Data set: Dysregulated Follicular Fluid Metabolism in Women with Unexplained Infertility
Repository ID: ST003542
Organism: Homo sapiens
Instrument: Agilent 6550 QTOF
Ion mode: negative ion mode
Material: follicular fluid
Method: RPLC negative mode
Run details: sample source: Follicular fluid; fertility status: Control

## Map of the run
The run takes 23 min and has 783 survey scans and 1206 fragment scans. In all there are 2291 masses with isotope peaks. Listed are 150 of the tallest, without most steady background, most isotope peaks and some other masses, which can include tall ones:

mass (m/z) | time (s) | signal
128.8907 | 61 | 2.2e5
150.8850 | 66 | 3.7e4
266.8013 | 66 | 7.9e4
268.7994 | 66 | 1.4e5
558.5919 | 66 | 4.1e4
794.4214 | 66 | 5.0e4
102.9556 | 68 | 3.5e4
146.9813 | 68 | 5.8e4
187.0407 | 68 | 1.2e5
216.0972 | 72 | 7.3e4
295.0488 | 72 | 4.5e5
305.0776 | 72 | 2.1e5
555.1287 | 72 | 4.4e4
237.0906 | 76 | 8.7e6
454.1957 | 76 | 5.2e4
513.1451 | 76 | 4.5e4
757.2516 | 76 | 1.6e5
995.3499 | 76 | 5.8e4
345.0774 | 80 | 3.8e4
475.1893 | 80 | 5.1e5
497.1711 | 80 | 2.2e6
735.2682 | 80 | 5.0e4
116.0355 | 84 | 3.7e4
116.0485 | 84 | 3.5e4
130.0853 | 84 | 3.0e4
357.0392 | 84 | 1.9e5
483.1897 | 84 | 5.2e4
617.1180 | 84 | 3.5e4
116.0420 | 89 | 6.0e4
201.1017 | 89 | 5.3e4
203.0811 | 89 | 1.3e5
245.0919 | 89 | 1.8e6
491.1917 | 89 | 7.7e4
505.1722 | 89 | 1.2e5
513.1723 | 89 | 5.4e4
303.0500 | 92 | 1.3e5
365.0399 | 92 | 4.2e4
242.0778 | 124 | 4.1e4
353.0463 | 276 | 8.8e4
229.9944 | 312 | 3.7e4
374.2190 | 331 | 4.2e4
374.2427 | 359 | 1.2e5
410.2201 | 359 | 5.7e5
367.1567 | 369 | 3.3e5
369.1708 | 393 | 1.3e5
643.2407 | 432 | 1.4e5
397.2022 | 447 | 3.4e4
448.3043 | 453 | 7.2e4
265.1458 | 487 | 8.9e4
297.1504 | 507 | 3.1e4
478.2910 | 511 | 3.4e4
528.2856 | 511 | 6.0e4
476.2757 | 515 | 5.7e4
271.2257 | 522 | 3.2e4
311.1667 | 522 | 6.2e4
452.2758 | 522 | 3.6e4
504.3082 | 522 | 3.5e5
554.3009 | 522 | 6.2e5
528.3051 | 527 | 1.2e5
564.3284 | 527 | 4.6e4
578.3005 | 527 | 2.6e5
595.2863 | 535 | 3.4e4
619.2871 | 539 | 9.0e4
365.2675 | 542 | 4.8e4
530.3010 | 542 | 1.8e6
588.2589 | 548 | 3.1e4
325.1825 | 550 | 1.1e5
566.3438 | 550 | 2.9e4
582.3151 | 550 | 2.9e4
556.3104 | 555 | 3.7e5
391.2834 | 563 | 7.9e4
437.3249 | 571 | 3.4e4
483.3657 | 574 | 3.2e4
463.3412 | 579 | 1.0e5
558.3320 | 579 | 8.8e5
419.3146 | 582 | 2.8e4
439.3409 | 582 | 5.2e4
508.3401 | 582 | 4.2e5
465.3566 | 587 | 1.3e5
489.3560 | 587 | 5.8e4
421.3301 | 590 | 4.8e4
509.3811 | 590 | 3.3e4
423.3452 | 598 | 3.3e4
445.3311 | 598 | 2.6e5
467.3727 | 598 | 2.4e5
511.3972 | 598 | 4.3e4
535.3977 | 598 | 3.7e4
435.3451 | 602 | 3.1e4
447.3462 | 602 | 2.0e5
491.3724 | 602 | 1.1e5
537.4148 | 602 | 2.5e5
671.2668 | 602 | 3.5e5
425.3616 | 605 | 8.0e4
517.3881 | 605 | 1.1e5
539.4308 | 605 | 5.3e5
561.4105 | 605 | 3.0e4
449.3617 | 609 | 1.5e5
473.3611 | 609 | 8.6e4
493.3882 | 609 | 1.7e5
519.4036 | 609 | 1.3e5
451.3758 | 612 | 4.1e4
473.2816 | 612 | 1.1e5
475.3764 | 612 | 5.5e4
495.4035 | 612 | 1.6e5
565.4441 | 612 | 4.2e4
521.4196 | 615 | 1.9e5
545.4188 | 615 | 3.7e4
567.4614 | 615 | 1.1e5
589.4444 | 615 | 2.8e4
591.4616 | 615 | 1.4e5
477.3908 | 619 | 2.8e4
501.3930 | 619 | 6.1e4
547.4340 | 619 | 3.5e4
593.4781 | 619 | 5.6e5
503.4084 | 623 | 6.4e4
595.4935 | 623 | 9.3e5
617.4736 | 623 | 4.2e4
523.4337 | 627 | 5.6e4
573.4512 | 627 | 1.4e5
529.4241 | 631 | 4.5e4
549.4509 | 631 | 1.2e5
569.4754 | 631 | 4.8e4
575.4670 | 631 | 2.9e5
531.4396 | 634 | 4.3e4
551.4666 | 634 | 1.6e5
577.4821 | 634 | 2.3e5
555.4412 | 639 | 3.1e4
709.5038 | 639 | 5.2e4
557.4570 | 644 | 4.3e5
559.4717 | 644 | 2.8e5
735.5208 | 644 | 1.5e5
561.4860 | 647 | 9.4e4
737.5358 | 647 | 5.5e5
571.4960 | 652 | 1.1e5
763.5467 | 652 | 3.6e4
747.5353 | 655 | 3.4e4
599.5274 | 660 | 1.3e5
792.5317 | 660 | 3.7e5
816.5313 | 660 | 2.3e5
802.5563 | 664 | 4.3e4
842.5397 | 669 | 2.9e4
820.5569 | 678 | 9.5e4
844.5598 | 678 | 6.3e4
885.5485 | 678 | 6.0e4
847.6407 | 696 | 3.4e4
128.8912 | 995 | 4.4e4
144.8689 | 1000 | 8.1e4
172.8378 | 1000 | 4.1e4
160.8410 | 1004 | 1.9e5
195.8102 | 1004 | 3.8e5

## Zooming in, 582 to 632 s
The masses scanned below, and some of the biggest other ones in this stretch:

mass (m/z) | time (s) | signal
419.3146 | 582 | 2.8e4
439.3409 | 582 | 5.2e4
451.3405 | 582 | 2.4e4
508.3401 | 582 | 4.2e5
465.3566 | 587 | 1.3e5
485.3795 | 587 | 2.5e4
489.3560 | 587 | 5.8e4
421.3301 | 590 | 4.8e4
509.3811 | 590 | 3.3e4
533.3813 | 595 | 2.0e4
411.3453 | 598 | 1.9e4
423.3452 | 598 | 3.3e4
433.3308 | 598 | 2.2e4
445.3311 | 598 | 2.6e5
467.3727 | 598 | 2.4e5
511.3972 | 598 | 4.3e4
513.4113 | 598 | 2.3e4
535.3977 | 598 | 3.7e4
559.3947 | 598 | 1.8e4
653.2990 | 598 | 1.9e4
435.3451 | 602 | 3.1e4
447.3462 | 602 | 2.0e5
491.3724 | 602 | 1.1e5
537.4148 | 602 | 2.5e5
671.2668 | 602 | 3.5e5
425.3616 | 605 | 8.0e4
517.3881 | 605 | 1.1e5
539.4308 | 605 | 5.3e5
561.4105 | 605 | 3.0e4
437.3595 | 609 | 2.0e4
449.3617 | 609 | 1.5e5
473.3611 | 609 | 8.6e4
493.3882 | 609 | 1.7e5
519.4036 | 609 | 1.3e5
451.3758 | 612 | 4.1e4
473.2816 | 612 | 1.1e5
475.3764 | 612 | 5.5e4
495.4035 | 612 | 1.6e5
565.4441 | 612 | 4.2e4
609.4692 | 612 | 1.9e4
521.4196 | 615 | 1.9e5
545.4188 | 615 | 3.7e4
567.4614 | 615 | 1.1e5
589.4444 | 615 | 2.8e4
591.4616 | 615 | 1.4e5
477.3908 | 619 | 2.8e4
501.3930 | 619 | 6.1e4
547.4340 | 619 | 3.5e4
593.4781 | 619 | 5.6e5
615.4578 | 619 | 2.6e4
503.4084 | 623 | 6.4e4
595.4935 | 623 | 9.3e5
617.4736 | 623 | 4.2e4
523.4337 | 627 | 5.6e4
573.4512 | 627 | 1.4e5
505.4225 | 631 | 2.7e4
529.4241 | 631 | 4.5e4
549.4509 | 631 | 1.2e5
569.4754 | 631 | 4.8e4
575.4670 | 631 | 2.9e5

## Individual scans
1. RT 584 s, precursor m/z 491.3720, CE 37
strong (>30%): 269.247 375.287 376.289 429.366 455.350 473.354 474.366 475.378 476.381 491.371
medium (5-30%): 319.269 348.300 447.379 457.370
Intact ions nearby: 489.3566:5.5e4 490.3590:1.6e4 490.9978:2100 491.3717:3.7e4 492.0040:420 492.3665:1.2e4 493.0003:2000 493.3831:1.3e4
Ion formula probably C30H51O5-.

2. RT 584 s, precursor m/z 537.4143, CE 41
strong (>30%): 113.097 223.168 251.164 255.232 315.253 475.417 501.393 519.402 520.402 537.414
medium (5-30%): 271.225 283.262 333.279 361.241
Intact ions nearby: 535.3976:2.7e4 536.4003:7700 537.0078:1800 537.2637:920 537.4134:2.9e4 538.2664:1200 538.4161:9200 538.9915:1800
Mass differences fit H2O to 519.402, 2 H2O to 501.393. Low-mass fragments fit 113.097 C7H13O-. No confident formula. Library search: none.

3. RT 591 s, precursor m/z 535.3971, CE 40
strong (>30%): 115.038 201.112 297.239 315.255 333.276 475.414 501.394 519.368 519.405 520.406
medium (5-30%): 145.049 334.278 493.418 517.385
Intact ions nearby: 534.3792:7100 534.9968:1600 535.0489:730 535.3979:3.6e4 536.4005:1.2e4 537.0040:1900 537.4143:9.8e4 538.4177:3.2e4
Ion formula probably C32H55O6-. Another ion of the same compound would help confirm this.

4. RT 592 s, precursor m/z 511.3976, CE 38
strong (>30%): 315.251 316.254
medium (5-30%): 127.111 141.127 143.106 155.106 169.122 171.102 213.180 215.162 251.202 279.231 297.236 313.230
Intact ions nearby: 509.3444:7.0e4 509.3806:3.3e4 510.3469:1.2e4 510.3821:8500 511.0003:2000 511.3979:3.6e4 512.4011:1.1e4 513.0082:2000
Ion formula probably C30H55O6-.
Assigned peaks:
  m/z 141.127 C9H17O-
  m/z 143.106 C8H15O2-
  m/z 155.106 C9H15O2-
  m/z 169.122 C10H17O2-
  m/z 171.102 C9H15O3-
  m/z 279.231 C18H31O2-
  m/z 315.251 C18H35O4-

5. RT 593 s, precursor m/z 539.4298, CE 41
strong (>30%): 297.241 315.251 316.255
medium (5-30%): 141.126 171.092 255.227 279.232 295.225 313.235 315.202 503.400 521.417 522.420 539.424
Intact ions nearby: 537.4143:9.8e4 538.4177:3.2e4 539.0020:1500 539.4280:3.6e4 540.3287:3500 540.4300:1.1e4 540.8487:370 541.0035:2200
Ion C32H59O6-, likely [M-H]- of C32H60O6; structure open.
Assigned peaks:
  m/z 279.232 C18H31O2-
  m/z 295.225 C18H31O3-
  m/z 297.241 C18H33O3-
  m/z 313.235 C18H33O4-
  m/z 315.251 C18H35O4-
  m/z 521.417 C32H57O5- (loss of H2O)
  m/z 539.424 C32H59O6- (precursor)

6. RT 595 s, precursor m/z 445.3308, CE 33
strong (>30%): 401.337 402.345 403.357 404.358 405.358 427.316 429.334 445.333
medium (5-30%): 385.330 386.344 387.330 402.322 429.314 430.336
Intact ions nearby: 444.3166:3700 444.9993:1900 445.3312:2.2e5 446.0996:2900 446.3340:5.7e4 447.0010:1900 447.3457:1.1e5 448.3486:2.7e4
Ion formula probably C28H45O4-. This scan alone may not settle the call. Much of the strong signal is not assigned to this ion.

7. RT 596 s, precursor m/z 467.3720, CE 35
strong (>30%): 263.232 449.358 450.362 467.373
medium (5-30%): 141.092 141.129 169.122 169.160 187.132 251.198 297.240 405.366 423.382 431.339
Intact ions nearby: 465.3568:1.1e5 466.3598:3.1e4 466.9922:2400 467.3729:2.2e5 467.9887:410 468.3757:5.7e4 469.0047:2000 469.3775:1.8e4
Ion formula probably C28H51O5-.

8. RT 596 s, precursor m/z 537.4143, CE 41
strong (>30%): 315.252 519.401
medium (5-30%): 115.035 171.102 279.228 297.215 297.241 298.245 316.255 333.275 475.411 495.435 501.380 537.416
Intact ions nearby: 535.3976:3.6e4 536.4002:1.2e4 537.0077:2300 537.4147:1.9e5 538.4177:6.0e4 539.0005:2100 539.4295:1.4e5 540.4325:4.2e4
Ion formula probably C32H57O6-. This scan alone may not settle the call.
Assigned peaks:
  m/z 171.102 C9H15O3-
  m/z 297.241 C18H33O3-
  m/z 315.252 C18H35O4-
  m/z 475.411 C31H55O3- (loss of CH2O3)
  m/z 519.401 C32H55O5- (loss of H2O)
  m/z 537.416 C32H57O6- (precursor)

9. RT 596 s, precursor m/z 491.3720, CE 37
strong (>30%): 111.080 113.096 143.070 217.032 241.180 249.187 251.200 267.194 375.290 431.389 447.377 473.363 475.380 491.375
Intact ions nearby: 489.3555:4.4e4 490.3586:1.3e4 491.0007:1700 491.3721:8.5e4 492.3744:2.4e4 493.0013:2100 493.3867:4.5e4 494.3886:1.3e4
Ion formula probably C30H51O5-. This scan alone may not settle the call.

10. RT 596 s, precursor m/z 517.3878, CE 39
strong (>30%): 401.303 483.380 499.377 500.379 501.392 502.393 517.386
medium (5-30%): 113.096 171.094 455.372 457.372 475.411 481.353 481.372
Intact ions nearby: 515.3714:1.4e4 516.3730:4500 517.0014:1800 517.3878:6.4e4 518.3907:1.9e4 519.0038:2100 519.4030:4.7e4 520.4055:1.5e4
Ion formula probably C32H53O5-.

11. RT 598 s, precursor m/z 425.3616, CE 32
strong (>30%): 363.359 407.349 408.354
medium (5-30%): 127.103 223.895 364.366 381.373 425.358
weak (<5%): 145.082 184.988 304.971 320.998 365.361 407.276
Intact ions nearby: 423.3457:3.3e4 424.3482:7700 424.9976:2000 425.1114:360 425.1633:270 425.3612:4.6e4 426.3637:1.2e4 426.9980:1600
Ion C26H49O4-, likely [M-H]- of C26H50O4; structure open. This scan alone may not settle the call.
Possible structures for C26H50O4 [M-H]- (probability):
  Hexacosanedioate, O=C(O)CCCCCCCCCCCCCCCCCCCCCCCCC(=O)O: 10%
  not listed: 90%
Assigned peaks:
  m/z 363.359 C25H47O- (loss of CH2O3)
  m/z 407.349 C26H47O3- (loss of H2O)
  m/z 425.358 C26H49O4- (precursor)

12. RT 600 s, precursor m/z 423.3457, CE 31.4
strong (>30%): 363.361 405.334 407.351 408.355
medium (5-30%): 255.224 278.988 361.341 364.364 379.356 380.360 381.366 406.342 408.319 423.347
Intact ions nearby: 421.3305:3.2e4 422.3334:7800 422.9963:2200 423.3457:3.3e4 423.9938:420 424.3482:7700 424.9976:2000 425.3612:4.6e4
Ion formula probably C26H47O4-.

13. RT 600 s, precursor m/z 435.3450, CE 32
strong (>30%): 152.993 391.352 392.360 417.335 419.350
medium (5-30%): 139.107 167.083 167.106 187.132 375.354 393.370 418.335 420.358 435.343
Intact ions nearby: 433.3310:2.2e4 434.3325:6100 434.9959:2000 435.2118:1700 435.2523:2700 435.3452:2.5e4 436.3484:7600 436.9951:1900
Composition C27H47O4-; not identified further.

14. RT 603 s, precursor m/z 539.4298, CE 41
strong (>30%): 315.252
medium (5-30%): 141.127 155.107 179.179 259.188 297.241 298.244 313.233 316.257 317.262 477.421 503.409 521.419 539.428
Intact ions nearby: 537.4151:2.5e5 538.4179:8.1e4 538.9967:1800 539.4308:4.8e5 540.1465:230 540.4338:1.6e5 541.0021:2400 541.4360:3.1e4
Ion C32H59O6-, likely [M-H]- of C32H60O6; structure open. Class: Fatty Acyls.
Assigned peaks:
  m/z 141.127 C9H17O-
  m/z 155.107 C9H15O2-
  m/z 179.179 C13H23-
  m/z 259.188 C14H27O4-
  m/z 297.241 C18H33O3-
  m/z 315.252 C18H35O4-
  m/z 503.409 C32H55O4- (loss of 2 H2O)
  m/z 521.419 C32H57O5- (loss of H2O)
  m/z 539.428 C32H59O6- (precursor)

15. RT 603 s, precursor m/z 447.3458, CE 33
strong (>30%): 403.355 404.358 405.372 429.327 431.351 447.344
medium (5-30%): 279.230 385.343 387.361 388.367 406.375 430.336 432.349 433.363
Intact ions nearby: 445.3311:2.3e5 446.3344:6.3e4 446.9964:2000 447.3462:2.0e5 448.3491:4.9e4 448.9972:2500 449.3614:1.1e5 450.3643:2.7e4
Comes out with scan 11, and the two masses fit one molecule, C26H50O4, as [M-H]- there and [M+Na-2H]- here. Going by this scan only: Ion formula probably C28H47O4-.

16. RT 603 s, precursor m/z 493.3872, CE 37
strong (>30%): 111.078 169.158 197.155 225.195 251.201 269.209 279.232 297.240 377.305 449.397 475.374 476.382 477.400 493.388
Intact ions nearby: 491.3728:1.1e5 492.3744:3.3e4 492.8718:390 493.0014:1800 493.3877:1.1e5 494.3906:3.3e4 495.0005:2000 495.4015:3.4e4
Ion formula probably C30H53O5-. This scan alone may not settle the call.

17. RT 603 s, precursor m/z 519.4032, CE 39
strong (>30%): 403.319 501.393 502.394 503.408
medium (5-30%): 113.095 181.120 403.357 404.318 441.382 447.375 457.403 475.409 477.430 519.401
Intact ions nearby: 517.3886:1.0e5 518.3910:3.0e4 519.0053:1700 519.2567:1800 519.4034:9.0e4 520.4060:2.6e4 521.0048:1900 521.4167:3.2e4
Ion formula probably C32H55O5-.

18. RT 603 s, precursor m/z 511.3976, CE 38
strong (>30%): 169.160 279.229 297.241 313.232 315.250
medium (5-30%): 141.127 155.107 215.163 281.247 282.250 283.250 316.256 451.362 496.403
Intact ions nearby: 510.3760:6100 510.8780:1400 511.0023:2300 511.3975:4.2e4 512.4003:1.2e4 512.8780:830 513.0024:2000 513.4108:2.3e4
Ion formula probably C30H55O6-.

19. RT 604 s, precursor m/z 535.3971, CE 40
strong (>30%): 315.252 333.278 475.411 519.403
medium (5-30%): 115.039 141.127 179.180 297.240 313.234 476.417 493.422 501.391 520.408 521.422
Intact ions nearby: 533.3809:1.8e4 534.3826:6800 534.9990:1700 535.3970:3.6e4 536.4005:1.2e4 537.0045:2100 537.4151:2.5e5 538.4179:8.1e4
Ion formula probably C32H55O6-. Another ion of the same compound would help confirm this.
Assigned peaks:
  m/z 115.039 C5H7O3-
  m/z 141.127 C9H17O-
  m/z 179.180 C13H23-
  m/z 297.240 C18H33O3-
  m/z 315.252 C18H35O4-
  m/z 333.278 C22H37O2-

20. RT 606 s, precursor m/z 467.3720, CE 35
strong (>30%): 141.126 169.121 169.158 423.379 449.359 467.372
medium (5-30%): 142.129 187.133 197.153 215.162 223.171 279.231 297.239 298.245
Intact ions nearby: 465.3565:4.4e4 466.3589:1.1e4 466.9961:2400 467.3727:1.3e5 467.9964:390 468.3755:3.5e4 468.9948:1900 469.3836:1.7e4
Ion formula probably C28H51O5-.

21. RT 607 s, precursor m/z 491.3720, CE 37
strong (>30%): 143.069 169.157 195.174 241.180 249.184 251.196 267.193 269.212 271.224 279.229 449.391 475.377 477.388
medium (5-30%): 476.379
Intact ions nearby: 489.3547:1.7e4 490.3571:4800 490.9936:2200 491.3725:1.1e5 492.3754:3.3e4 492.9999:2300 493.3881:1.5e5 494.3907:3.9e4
Ion formula probably C30H51O5-.

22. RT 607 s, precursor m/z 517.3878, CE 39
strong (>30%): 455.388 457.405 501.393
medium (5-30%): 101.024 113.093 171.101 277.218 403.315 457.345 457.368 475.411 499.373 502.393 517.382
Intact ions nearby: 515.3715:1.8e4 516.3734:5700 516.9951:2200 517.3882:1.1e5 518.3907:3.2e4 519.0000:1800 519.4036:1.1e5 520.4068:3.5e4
Ion formula probably C32H53O5-. This scan alone may not settle the call.

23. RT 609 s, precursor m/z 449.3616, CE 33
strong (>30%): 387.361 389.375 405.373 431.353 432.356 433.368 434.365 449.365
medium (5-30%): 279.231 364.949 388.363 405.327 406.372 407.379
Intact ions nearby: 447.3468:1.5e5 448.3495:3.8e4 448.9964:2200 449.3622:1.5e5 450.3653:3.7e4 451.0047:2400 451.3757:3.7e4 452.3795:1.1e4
Composition C28H49O4-; not identified further.

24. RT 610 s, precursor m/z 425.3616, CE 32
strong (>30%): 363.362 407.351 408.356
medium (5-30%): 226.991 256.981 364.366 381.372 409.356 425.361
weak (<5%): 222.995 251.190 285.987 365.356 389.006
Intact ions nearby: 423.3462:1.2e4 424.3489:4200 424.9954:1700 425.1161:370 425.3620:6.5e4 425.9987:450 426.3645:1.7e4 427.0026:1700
Ion C26H49O4-, likely [M-H]- of C26H50O4; structure open. Class: Fatty Acyls.
Possible structures for C26H50O4 [M-H]- (probability):
  Hexacosanedioate, O=C(O)CCCCCCCCCCCCCCCCCCCCCCCCC(=O)O: 11%
  not listed: 89%
Assigned peaks:
  m/z 381.372 C25H49O2- (loss of CO2)
  m/z 407.351 C26H47O3- (loss of H2O)
  m/z 425.361 C26H49O4- (precursor)

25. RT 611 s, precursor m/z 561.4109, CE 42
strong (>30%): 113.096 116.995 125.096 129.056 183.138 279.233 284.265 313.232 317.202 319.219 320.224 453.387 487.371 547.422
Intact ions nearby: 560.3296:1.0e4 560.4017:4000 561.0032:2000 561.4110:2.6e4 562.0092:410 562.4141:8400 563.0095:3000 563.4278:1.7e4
This mass peaks at the same time as that of scan 5, and together they fit one molecule, C32H60O6, as [M-H]- there and [M+Na-2H]- here. So this ion is probably C32H58NaO6-.

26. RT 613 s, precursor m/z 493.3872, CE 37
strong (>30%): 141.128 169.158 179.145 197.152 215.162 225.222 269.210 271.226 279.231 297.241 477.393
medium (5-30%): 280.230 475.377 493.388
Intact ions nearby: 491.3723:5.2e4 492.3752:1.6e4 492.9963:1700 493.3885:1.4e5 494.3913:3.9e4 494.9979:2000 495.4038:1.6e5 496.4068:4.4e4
Best formula C30H54O5 as [M-H]-; not identified further.
Assigned peaks:
  m/z 141.128 C9H17O-
  m/z 169.158 C11H21O-
  m/z 197.152 C12H21O2-
  m/z 215.162 C12H23O3-
  m/z 225.222 C15H29O-
  m/z 269.210 C16H29O3-
  m/z 271.226 C16H31O3-
  m/z 279.231 C18H31O2-
  m/z 297.241 C18H33O3-
  m/z 475.377 C30H51O4- (loss of H2O)
  m/z 493.388 C30H53O5- (precursor)

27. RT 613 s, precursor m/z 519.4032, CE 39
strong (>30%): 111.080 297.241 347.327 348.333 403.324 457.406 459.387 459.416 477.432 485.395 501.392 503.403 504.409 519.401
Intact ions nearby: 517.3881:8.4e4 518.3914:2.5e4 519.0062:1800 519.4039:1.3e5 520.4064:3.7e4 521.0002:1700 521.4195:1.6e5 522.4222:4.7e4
Mass differences fit H2O to 501.392. Ranked ion formulas (unconfirmed): C26H56N4O4P-, score 0.29. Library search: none.

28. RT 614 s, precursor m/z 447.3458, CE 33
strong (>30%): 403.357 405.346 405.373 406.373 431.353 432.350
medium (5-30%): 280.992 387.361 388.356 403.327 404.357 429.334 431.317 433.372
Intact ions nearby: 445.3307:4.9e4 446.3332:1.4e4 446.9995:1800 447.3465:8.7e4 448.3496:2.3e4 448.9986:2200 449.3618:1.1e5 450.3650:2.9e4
This mass peaks at the same time as that of scan 11, and together they fit one molecule, C26H50O4, as [M-H]- there and [M+Na-2H]- here. Without that clue: Ion formula probably C28H47O4-. Much of the strong signal is not assigned to this ion.

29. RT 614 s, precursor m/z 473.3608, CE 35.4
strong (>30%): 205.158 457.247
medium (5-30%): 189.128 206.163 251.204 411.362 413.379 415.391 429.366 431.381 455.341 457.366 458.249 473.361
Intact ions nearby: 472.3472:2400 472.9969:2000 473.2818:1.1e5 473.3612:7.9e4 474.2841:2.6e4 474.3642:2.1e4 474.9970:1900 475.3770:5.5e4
Ion formula probably C30H49O4-. The spectrum may be mixed.

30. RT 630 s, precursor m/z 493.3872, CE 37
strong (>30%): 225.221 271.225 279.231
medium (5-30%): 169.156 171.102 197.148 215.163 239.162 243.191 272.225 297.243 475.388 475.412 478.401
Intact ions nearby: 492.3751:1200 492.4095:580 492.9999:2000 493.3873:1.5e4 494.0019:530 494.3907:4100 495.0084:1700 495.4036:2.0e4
Ion formula probably C30H53O5-.
Assigned peaks:
  m/z 171.102 C9H15O3-
  m/z 215.163 C12H23O3-
  m/z 225.221 C15H29O-
  m/z 239.162 C14H23O3-
  m/z 271.225 C16H31O3-
  m/z 279.231 C18H31O2-
  m/z 297.243 C18H33O3-

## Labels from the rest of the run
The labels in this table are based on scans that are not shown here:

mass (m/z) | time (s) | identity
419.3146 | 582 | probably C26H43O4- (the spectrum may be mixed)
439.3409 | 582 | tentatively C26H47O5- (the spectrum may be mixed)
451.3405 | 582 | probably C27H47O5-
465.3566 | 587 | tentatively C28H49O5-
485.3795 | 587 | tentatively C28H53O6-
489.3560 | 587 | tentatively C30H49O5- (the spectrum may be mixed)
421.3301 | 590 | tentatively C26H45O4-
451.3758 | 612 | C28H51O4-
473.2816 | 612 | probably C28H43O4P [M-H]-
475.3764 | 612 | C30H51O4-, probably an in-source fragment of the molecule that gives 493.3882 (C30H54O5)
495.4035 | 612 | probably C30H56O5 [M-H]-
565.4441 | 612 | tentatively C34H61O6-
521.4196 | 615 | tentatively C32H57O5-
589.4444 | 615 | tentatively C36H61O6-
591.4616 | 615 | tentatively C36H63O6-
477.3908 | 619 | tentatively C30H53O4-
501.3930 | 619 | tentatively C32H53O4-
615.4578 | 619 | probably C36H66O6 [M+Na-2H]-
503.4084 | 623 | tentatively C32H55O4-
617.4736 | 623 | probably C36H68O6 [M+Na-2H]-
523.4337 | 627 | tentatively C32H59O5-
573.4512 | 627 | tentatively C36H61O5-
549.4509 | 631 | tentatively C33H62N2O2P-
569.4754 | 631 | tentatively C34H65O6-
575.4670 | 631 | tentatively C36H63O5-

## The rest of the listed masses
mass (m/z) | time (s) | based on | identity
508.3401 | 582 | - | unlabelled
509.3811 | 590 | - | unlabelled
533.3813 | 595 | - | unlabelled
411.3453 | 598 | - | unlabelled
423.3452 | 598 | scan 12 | tentatively C26H47O4-
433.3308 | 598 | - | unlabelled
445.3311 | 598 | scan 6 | tentatively C28H45O4- (the spectrum may be mixed)
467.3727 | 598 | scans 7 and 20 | tentatively C28H51O5-
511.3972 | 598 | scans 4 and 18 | tentatively C30H55O6-
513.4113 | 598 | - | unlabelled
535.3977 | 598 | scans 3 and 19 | tentatively C32H55O6-
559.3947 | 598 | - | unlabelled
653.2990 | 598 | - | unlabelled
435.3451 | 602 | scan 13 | probably C27H47O4-
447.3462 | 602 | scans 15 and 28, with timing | tentatively C28H47O4-, though it may just be [M+Na-2H]- of the molecule that gives 425.3616 (C26H50O4)
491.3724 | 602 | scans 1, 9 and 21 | tentatively C30H51O5-
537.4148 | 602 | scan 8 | tentatively C32H57O6-
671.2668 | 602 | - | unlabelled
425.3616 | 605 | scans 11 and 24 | probably C26H50O4 [M-H]-
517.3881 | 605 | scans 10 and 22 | tentatively C32H53O5-
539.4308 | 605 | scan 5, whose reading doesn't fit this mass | unlabelled
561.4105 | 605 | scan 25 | probably C32H58NaO6-
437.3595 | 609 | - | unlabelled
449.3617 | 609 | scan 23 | probably C28H49O4-
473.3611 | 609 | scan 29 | tentatively C30H49O4- (the spectrum may be mixed)
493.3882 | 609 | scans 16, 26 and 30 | probably C30H54O5 [M-H]-
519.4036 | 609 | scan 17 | tentatively C32H55O5-
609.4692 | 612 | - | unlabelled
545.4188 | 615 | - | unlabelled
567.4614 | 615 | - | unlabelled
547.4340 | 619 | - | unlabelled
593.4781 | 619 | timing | probably [M-H]- of the molecule that gives 615.4578 (C36H66O6)
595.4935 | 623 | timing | probably [M-H]- of the molecule that gives 617.4736 (C36H68O6)
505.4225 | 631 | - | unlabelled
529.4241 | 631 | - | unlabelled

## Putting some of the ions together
- At 609 s, 2 masses probably come from one molecule, C30H54O5: 493.3882 [M-H]- and 475.3764 fragment.
- At 619 s, 2 masses probably come from one molecule, C36H66O6: 615.4578 [M+Na-2H]- and 593.4781 [M-H]-.
- At 623 s, 2 masses probably come from one molecule, C36H68O6: 617.4736 [M+Na-2H]- and 595.4935 [M-H]-.